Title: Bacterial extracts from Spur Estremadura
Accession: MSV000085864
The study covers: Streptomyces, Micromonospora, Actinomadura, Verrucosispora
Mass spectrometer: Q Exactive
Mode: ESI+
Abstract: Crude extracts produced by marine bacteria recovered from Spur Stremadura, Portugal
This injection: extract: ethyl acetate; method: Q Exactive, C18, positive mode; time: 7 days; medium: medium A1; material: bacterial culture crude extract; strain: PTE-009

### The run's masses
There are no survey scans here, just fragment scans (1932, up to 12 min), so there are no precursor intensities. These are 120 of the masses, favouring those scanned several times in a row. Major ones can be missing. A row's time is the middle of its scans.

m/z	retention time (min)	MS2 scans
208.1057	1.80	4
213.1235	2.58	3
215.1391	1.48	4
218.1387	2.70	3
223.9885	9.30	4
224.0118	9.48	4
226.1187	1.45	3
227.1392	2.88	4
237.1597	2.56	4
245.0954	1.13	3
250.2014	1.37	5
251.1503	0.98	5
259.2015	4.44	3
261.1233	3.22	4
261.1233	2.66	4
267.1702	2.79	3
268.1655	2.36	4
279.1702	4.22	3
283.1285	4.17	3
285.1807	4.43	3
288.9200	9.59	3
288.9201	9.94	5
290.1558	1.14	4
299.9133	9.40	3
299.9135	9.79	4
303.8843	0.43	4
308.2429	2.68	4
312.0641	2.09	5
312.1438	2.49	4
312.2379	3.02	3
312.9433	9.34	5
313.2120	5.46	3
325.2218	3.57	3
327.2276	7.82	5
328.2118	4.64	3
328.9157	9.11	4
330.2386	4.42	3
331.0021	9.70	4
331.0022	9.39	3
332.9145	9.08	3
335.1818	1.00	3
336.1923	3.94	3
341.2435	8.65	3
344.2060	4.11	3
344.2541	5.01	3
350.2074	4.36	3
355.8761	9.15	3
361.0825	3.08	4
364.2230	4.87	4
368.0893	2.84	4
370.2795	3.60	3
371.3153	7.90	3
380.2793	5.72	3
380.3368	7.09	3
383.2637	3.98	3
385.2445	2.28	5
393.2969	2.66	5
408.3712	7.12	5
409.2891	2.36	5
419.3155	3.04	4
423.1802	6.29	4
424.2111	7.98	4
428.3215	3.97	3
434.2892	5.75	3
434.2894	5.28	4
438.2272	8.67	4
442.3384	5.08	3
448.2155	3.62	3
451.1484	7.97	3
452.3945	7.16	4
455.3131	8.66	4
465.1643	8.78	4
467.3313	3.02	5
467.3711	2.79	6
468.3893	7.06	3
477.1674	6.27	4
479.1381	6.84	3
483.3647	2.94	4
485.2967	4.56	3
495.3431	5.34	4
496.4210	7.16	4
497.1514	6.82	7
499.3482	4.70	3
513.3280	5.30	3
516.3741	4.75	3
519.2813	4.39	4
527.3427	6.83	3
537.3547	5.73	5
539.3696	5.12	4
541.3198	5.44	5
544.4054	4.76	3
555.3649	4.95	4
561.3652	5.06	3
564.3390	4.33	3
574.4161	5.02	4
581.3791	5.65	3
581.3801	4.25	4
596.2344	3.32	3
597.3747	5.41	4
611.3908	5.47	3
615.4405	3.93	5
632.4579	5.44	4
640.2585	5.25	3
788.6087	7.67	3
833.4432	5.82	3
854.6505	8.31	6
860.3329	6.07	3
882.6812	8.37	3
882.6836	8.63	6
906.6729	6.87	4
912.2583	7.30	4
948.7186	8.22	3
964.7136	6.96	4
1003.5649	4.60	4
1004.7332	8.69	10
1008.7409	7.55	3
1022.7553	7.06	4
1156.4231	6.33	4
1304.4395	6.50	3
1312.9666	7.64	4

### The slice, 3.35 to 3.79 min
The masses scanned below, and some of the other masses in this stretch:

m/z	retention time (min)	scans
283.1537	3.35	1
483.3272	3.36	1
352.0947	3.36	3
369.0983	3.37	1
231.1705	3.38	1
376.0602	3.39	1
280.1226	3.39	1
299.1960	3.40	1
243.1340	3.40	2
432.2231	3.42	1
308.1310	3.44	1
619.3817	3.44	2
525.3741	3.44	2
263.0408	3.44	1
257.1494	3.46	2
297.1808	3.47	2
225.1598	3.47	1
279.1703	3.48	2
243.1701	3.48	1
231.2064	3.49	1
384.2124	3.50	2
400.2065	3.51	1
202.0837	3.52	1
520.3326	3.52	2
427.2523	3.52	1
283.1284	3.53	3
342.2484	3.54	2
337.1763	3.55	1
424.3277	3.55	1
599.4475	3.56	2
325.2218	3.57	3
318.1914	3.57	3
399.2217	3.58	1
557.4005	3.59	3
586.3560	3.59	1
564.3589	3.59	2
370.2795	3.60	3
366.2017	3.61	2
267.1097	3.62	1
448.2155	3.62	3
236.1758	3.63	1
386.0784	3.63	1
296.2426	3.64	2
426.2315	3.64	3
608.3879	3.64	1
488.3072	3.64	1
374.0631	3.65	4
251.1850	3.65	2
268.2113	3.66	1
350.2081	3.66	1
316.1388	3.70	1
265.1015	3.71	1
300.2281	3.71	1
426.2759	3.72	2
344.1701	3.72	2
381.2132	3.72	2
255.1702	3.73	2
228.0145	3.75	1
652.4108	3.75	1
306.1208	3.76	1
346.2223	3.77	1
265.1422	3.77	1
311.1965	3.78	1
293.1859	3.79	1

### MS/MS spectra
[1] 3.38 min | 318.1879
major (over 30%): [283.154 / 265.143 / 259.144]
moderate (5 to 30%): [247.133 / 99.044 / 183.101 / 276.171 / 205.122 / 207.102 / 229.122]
Ion formula C15H28NO6+; adduct and structure open. (p = 0.96).
Fragment ions:
  99.044 C5H7O2+
  183.101 C10H15O3+
  205.122 C13H17O2+
  207.102 C12H15O3+
  229.122 C15H17O2+
  247.133 C15H19O3+
  265.143 C15H21O4+
  283.154 C15H23O5+

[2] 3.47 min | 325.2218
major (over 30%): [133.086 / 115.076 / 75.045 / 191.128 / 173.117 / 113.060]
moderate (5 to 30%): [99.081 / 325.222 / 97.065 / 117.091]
Likely formula C15H32O7 ([M+H]+, ion C15H33O7+). (p = 0.97).
Chance of each structure for C15H32O7 [M+H]+:
  0.12 CC(O)COCC(COCC(C)OCC(C)O)OCC(C)O
  0.05 CC(O)COC(C)COCC(O)COC(C)COC(C)CO
  0.83 something else
Fragment ions:
  75.045 C3H7O2+
  97.065 C6H9O+
  99.081 C6H11O+
  113.060 C6H9O2+
  115.076 C6H11O2+
  117.091 C6H13O2+
  133.086 C6H13O3+
  173.117 C9H17O3+
  191.128 C9H19O4+
  325.222 C15H33O7+ precursor

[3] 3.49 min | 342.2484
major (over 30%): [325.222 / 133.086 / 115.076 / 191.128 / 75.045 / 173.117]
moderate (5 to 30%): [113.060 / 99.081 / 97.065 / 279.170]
Comes out with scan 2, and the two masses fit one molecule, C15H32O7, as [M+H]+ there and [M+NH4]+ here. The ion is then C15H36NO7+.
Chance of each structure for C15H32O7 [M+NH4]+:
  0.12 CC(O)COCC(COCC(C)OCC(C)O)OCC(C)O
  0.88 something else
Fragment ions:
  75.045 C3H7O2+
  97.065 C6H9O+
  99.081 C6H11O+
  113.060 C6H9O2+
  115.076 C6H11O2+
  133.086 C6H13O3+
  173.117 C9H17O3+
  325.222 C15H33O7+

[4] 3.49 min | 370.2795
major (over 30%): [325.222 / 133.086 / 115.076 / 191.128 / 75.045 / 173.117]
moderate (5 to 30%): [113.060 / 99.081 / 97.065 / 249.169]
Likely formula C17H36O7 ([M+NH4]+, ion C17H40NO7+). (p = 0.78).
Fragment ions:
  75.045 C3H7O2+
  97.065 C6H9O+
  99.081 C6H11O+
  113.060 C6H9O2+
  115.076 C6H11O2+
  133.086 C6H13O3+
  173.117 C9H17O3+
  191.128 C9H19O4+
  325.222 C15H33O7+

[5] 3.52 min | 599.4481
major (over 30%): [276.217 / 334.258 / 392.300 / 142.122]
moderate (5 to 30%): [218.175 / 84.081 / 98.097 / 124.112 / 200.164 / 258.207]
Fragments with one fitting formula: 98.097 C6H12N+, 84.081 C5H10N+. No formula scored well. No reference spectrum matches.

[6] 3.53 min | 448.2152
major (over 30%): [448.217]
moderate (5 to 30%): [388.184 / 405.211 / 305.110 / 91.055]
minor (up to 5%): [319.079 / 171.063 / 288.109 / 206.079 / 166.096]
Precursor loses HNCO to 405.211. No formula scored well. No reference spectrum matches.

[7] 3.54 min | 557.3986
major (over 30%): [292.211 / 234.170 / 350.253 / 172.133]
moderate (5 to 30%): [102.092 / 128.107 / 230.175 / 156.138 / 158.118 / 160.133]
No formula scored well. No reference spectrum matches.

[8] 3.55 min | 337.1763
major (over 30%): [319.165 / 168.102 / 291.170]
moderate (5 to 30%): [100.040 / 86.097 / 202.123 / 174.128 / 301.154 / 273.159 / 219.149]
Precursor loses H2O to 319.165, 2 H2O to 301.154, CH2O2 to 291.170, CH2O2 + H2O to 273.159. Tentative formulas, best first: C17H25N2O5+ 0.77. Top candidate: [M+H]+ of C17H24N2O5. Assuming C17H25N2O5+: peaks explained: 319.165 C17H23N2O4+, 301.154 C17H21N2O3+, 291.170 C16H23N2O3+, 273.159 C16H21N2O2+, 219.149 C13H19N2O+, 202.123 C13H16NO+, 174.128 C12H16N+, 168.102 C9H14NO2+, 100.040 C4H6NO2+, 86.097 C5H12N+. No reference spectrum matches.

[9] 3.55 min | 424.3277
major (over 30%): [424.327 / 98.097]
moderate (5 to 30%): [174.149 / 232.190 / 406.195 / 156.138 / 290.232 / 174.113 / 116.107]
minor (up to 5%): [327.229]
Fragments with one fitting formula: 98.097 C6H12N+. Tentative formulas, best first: C21H46NO7+ 0.22. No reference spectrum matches.

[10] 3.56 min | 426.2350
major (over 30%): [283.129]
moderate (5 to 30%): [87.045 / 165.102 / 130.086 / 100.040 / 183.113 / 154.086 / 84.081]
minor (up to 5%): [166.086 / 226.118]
Fragments with one fitting formula: 87.045 C4H7O2+, 84.081 C5H10N+. No formula scored well. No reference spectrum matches.

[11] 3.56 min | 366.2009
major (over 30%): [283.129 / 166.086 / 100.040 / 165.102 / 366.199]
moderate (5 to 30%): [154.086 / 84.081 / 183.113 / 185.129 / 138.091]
Ion formula probably C18H28N3O5+. Another ion of the same compound would help confirm this. (p = 0.61).
Fragment ions:
  84.081 C5H10N+
  100.040 C4H6NO2+
  138.091 C8H12NO+
  154.086 C8H12NO2+
  165.102 C9H13N2O+
  166.086 C9H12NO2+
  183.113 C9H15N2O2+
  185.129 C9H17N2O2+
  283.129 C13H19N2O5+
  366.199 C18H28N3O5+ precursor

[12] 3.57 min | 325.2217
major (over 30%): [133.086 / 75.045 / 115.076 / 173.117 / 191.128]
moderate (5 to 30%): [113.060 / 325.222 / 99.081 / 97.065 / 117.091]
Likely formula C15H32O7 ([M+H]+, ion C15H33O7+). (p = 0.98).
Chance of each structure for C15H32O7 [M+H]+:
  0.12 CC(O)COCC(COCC(C)OCC(C)O)OCC(C)O
  0.05 CC(O)COC(C)COCC(O)COC(C)COC(C)CO
  0.83 something else
Fragment ions:
  75.045 C3H7O2+
  97.065 C6H9O+
  99.081 C6H11O+
  113.060 C6H9O2+
  115.076 C6H11O2+
  117.091 C6H13O2+
  133.086 C6H13O3+
  173.117 C9H17O3+
  191.128 C9H19O4+
  325.222 C15H33O7+ precursor

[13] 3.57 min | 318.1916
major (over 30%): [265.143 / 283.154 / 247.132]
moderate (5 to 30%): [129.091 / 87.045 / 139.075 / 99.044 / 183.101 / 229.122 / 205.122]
Likely formula C15H24O6 ([M+NH4]+, ion C15H28NO6+). (p = 0.91).
Fragment ions:
  87.045 C4H7O2+
  99.044 C5H7O2+
  129.091 C7H13O2+
  139.075 C8H11O2+
  183.101 C10H15O3+
  205.122 C13H17O2+
  229.122 C15H17O2+
  247.132 C15H19O3+
  265.143 C15H21O4+
  283.154 C15H23O5+

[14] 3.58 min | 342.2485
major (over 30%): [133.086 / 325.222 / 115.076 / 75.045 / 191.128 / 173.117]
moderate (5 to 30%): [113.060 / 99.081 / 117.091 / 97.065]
Elutes with scan 2, and the two masses fit one molecule, C15H32O7, as [M+H]+ there and [M+NH4]+ here. So this ion is probably C15H36NO7+.
Chance of each structure for C15H32O7 [M+NH4]+:
  0.12 CC(O)COCC(COCC(C)OCC(C)O)OCC(C)O
  0.88 something else
Fragment ions:
  75.045 C3H7O2+
  97.065 C6H9O+
  99.081 C6H11O+
  113.060 C6H9O2+
  115.076 C6H11O2+
  117.091 C6H13O2+
  133.086 C6H13O3+
  173.117 C9H17O3+
  325.222 C15H33O7+

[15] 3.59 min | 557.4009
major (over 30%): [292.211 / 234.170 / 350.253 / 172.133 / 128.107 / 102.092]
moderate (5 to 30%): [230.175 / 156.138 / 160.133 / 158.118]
No formula scored well. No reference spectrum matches.

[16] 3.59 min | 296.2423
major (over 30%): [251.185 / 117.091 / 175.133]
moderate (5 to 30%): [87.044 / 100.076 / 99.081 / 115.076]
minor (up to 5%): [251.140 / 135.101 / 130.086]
[M+NH4]+ of C14H30O5; best candidate, uncertain: CCOCC(C)OCC(C)OCC(C)OCC(C)O. (p = 0.61).
Chance of each structure for C14H30O5 [M+NH4]+:
  0.61 CCOCC(C)OCC(C)OCC(C)OCC(C)O
  0.06 2-[2-[2-(2-ethoxypropoxy)propoxy]propoxy]propan-1-ol, CCOC(C)COC(C)COC(C)COC(C)CO
  0.33 something else
Fragment ions:
  87.044 C4H7O2+
  99.081 C6H11O+
  115.076 C6H11O2+
  117.091 C6H13O2+
  251.185 C12H27O5+

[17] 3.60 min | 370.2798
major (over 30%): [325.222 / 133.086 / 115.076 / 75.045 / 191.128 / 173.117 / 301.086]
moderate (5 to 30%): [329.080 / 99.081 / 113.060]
Likely formula C17H36O7 ([M+NH4]+, ion C17H40NO7+). (p = 0.78).
Fragment ions:
  75.045 C3H7O2+
  99.081 C6H11O+
  113.060 C6H9O2+
  115.076 C6H11O2+
  133.086 C6H13O3+
  173.117 C9H17O3+
  191.128 C9H19O4+
  325.222 C15H33O7+

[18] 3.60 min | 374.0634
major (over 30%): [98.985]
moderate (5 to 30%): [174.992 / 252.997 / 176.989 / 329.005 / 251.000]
Tentative formulas, best first: C12H18NNaO9P+ 0.36. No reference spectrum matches.

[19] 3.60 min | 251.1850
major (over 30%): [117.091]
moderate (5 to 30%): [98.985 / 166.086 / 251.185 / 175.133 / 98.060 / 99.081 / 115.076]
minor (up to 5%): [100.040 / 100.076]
Likely formula C12H26O5 ([M+H]+, ion C12H27O5+). (p = 0.96).
Chance of each structure for C12H26O5 [M+H]+:
  0.13 CC(O)COC(C)COCC(C)OCC(C)O
  0.11 Tetrapropylene glycol, CC(O)COC(C)COC(C)COC(C)CO
  0.10 CC(O)COCC(C)OC(C)COCC(C)O
  0.66 something else
Fragment ions:
  99.081 C6H11O+
  115.076 C6H11O2+
  117.091 C6H13O2+
  175.133 C9H19O3+
  251.185 C12H27O5+ precursor

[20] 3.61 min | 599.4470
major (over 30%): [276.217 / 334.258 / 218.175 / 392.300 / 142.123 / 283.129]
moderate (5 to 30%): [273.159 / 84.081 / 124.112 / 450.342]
Fragments with one fitting formula: 84.081 C5H10N+. No formula scored well. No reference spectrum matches.

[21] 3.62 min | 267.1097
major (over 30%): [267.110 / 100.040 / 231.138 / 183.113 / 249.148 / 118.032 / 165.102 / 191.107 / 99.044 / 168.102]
Ion formula probably C14H16N2NaO2+. This scan alone may not settle the call. (p = 0.71).
Fragment ions:
  99.044 C5H7O2+
  100.040 C4H6NO2+
  168.102 C9H14NO2+
  267.110 C14H16N2NaO2+ precursor

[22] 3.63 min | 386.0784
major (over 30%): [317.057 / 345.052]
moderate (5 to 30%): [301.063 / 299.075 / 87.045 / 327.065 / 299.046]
Tentative formulas, best first: C16H15F3N3O3S+ 0.80; C18H16N3O5S+ 0.09. Top candidate: [M+H]+ of C16H14F3N3O3S. Assuming C16H15F3N3O3S+: fragments: 345.052 C14H12F3N2O3S+, 87.045 C4H7O2+. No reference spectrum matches.

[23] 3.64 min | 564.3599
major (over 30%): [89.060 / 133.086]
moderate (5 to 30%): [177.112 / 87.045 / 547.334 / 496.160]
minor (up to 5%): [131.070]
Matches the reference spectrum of dodecaethylene glycol. Formula C24H50O13, ion [M+NH4]+, structure OCCOCCOCCOCCOCCOCCOCCOCCOCCOCCOCCOCCO.
Fragment ions:
  87.045 C4H7O2+
  89.060 C4H9O2+ from *CCOCCO
  131.070 C6H11O3+
  133.086 C6H13O3+ from *CCOCCOCCO
  177.112 C8H17O4+ from *CCOCCOCCOCCO
  547.334 C24H51O13+

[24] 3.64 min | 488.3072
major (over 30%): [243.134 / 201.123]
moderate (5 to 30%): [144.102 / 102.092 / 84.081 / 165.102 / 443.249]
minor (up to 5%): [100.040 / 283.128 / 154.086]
Likely formula C22H41N5O7 ([M+H]+, ion C22H42N5O7+). (p = 0.86).
Chance of each structure for C22H41N5O7 [M+H]+:
  0.06 CC(=O)N(O)CCCCCNC(=O)CCC(=O)N(O)CCCCCNC(=O)CCC(=O)N(C)C (in silico)
  0.05 CCNC(=O)CCC(=O)NCCCCCN(O)C(=O)CCC(=O)NCCCCCN(O)C(C)=O (in silico)
  0.89 something else
Fragment ions:
  84.081 C5H10N+
  100.040 C4H6NO2+
  102.092 C5H12NO+
  144.102 C7H14NO2+
  154.086 C8H12NO2+
  165.102 C9H13N2O+
  201.123 C9H17N2O3+
  243.134 C11H19N2O4+
  443.249 C20H35N4O7+

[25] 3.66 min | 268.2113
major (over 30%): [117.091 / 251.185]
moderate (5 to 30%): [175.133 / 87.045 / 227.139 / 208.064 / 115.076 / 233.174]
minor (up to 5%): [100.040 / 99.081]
Elutes with scan 19, and the two masses fit one molecule, C12H26O5, as [M+H]+ there and [M+NH4]+ here. The ion is then C12H30NO5+.
Chance of each structure for C12H26O5 [M+NH4]+:
  0.22 3-[3-[3-(3-hydroxypropoxy)propoxy]propoxy]propan-1-ol, OCCCOCCCOCCCOCCCO
  0.10 CC(O)COCC(C)OC(C)COCC(C)O
  0.03 CC(O)COC(C)COCC(C)OCC(C)O
  0.65 something else
Fragment ions:
  87.045 C4H7O2+
  99.081 C6H11O+
  115.076 C6H11O2+
  117.091 C6H13O2+
  175.133 C9H19O3+
  233.174 C12H25O4+
  251.185 C12H27O5+

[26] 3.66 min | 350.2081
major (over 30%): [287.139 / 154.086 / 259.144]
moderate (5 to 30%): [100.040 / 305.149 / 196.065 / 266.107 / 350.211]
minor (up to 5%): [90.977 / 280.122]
Ion formula probably C18H28N3O4+. (p = 0.65).
Fragment ions:
  100.040 C4H6NO2+
  154.086 C8H12NO2+
  259.144 C15H19N2O2+
  287.139 C16H19N2O3+
  305.149 C16H21N2O4+
  350.211 C18H28N3O4+ precursor

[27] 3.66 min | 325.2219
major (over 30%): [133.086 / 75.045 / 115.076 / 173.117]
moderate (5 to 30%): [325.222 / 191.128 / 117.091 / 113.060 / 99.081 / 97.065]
Likely formula C15H32O7 ([M+H]+, ion C15H33O7+). (p = 0.98).
Chance of each structure for C15H32O7 [M+H]+:
  0.12 CC(O)COCC(COCC(C)OCC(C)O)OCC(C)O
  0.05 CC(O)COC(C)COCC(O)COC(C)COC(C)CO
  0.83 something else
Fragment ions:
  75.045 C3H7O2+
  97.065 C6H9O+
  99.081 C6H11O+
  113.060 C6H9O2+
  115.076 C6H11O2+
  117.091 C6H13O2+
  133.086 C6H13O3+
  173.117 C9H17O3+
  191.128 C9H19O4+
  325.222 C15H33O7+ precursor

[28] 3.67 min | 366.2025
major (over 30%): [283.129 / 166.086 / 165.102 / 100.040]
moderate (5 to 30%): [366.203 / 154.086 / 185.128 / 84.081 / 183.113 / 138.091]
Fragments with one fitting formula: 84.081 C5H10N+. Possible markers: 84.081 (lysine or pipecolate immonium). Tentative formulas, best first: C18H28N3O5+ 0.13. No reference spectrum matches.

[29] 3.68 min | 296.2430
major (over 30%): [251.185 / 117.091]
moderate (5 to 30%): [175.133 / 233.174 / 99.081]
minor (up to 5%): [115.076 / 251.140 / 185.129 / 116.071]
[M+NH4]+ of C14H30O5; best candidate, uncertain: CCOCC(C)OCC(C)OCC(C)OCC(C)O. This scan alone may not settle the call. (p = 0.56).
Chance of each structure for C14H30O5 [M+NH4]+:
  0.56 CCOCC(C)OCC(C)OCC(C)OCC(C)O
  0.05 2-[2-[2-(2-ethoxypropoxy)propoxy]propoxy]propan-1-ol, CCOC(C)COC(C)COC(C)COC(C)CO
  0.39 something else
Fragment ions:
  99.081 C6H11O+
  115.076 C6H11O2+
  117.091 C6H13O2+
  233.174 C12H25O4+
  251.185 C12H27O5+

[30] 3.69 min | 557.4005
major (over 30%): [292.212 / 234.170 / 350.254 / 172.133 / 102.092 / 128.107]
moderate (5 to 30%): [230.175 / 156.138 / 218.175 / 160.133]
No formula scored well. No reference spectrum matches.

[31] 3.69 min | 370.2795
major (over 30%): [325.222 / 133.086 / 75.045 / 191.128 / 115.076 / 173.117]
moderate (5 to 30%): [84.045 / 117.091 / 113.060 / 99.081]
Ion formula probably C17H40NO7+. (p = 0.84).
Fragment ions:
  75.045 C3H7O2+
  99.081 C6H11O+
  113.060 C6H9O2+
  115.076 C6H11O2+
  117.091 C6H13O2+
  133.086 C6H13O3+
  173.117 C9H17O3+
  191.128 C9H19O4+
  325.222 C15H33O7+

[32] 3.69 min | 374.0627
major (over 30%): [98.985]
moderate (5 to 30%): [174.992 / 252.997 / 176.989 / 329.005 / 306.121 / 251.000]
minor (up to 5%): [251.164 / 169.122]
Precursor loses C2H7N to 329.005. Tentative formulas, best first: C12H18NNaO9P+ 0.25. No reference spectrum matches.

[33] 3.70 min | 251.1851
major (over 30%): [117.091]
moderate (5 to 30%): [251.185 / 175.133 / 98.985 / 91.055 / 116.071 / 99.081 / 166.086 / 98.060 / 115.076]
Likely formula C12H26O5 ([M+H]+, ion C12H27O5+). (p = 0.96).
Chance of each structure for C12H26O5 [M+H]+:
  0.29 CC(O)COCC(C)OC(C)COCC(C)O
  0.18 Tetrapropylene glycol, CC(O)COC(C)COC(C)COC(C)CO
  0.17 CC(O)COC(C)COCC(C)OCC(C)O
  0.09 1-[2-[2-(2-hydroxypropoxy)propoxy]propoxy]propan-2-ol, CC(O)COCC(C)OCC(C)OCC(C)O
  0.09 3-[3-[3-(3-hydroxypropoxy)propoxy]propoxy]propan-1-ol, OCCCOCCCOCCCOCCCO
  0.18 something else
Fragment ions:
  91.055 C7H7+
  99.081 C6H11O+
  115.076 C6H11O2+
  117.091 C6H13O2+
  175.133 C9H19O3+
  251.185 C12H27O5+ precursor

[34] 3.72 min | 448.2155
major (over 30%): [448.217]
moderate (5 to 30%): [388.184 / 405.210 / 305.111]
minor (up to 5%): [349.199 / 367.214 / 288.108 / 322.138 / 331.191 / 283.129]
Precursor loses HNCO to 405.210. No formula scored well. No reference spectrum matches.

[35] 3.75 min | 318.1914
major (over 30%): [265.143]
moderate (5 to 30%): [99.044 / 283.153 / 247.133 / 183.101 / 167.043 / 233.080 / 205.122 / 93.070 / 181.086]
Likely formula C15H24O6 ([M+NH4]+, ion C15H28NO6+). (p = 0.96).
Fragment ions:
  93.070 C7H9+
  99.044 C5H7O2+
  183.101 C10H15O3+
  205.122 C13H17O2+
  247.133 C15H19O3+
  265.143 C15H21O4+
  283.153 C15H23O5+

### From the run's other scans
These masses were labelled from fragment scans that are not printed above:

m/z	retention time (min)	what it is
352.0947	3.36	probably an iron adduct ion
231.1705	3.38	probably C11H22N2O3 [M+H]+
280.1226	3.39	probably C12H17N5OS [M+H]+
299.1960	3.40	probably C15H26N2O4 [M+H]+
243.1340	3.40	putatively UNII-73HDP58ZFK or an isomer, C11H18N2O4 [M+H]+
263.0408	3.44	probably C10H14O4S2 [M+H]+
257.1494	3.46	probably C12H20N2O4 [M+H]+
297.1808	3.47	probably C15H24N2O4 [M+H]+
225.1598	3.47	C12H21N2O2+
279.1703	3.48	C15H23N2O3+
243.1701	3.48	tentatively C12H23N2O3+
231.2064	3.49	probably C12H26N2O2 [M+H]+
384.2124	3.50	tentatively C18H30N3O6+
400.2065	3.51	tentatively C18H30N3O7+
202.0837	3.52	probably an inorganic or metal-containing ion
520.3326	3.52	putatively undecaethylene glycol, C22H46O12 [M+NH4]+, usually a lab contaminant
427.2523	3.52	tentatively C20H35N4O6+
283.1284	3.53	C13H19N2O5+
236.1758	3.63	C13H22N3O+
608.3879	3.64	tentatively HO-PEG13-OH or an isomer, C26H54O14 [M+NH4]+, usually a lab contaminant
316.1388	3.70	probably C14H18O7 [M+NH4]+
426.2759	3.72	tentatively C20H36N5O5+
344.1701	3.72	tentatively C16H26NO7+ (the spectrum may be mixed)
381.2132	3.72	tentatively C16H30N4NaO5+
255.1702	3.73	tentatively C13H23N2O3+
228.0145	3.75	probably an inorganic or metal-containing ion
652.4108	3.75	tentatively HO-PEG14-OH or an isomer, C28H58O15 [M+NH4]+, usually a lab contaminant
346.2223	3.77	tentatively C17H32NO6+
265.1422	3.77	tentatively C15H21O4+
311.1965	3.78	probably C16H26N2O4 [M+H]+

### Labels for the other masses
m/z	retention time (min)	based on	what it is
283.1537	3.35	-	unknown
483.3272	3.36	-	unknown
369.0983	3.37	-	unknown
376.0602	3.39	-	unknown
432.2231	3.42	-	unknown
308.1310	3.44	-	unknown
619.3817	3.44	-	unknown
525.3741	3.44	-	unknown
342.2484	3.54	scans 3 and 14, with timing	probably [M+NH4]+ of the molecule that gives 325.2218 (C15H32O7)
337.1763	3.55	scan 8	unknown
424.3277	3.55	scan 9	unknown
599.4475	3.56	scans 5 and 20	unknown
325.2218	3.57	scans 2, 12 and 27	probably C15H32O7 [M+H]+
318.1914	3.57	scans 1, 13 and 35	probably C15H24O6 [M+NH4]+
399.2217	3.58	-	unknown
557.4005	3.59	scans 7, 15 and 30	unknown
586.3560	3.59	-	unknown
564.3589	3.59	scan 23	putatively dodecaethylene glycol, C24H50O13 [M+NH4]+, usually a lab contaminant
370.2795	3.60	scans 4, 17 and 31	probably C17H36O7 [M+NH4]+
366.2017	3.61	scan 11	tentatively C18H28N3O5+
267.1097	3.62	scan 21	tentatively C14H16N2NaO2+
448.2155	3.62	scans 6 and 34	unknown
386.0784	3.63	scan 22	unknown
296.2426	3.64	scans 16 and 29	tentatively CCOCC(C)OCC(C)OCC(C)OCC(C)O, C14H30O5 [M+NH4]+, usually a lab contaminant
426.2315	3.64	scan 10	unknown
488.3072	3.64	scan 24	probably C22H41N5O7 [M+H]+
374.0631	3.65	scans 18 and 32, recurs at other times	unknown (perhaps background, or a peak's tail)
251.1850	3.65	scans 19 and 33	probably C12H26O5 [M+H]+
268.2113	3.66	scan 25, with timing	probably [M+NH4]+ of the molecule that gives 251.1850 (C12H26O5)
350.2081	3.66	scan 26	tentatively C18H28N3O4+
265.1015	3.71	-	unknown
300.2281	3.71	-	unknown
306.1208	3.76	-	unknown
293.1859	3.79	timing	probably [M+H-H2O]+ of the molecule that gives 311.1965 (C16H26N2O4)

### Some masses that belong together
- At 3.57 min, 2 masses probably come from one molecule, C15H32O7: 325.2218 [M+H]+ and 342.2484 [M+NH4]+.
- At 3.65 min, 2 masses probably come from one molecule, C12H26O5: 251.1850 [M+H]+ and 268.2113 [M+NH4]+.
- At 3.78 min, 2 masses probably come from one molecule, C16H26N2O4: 311.1965 [M+H]+ and 293.1859 [M+H-H2O]+.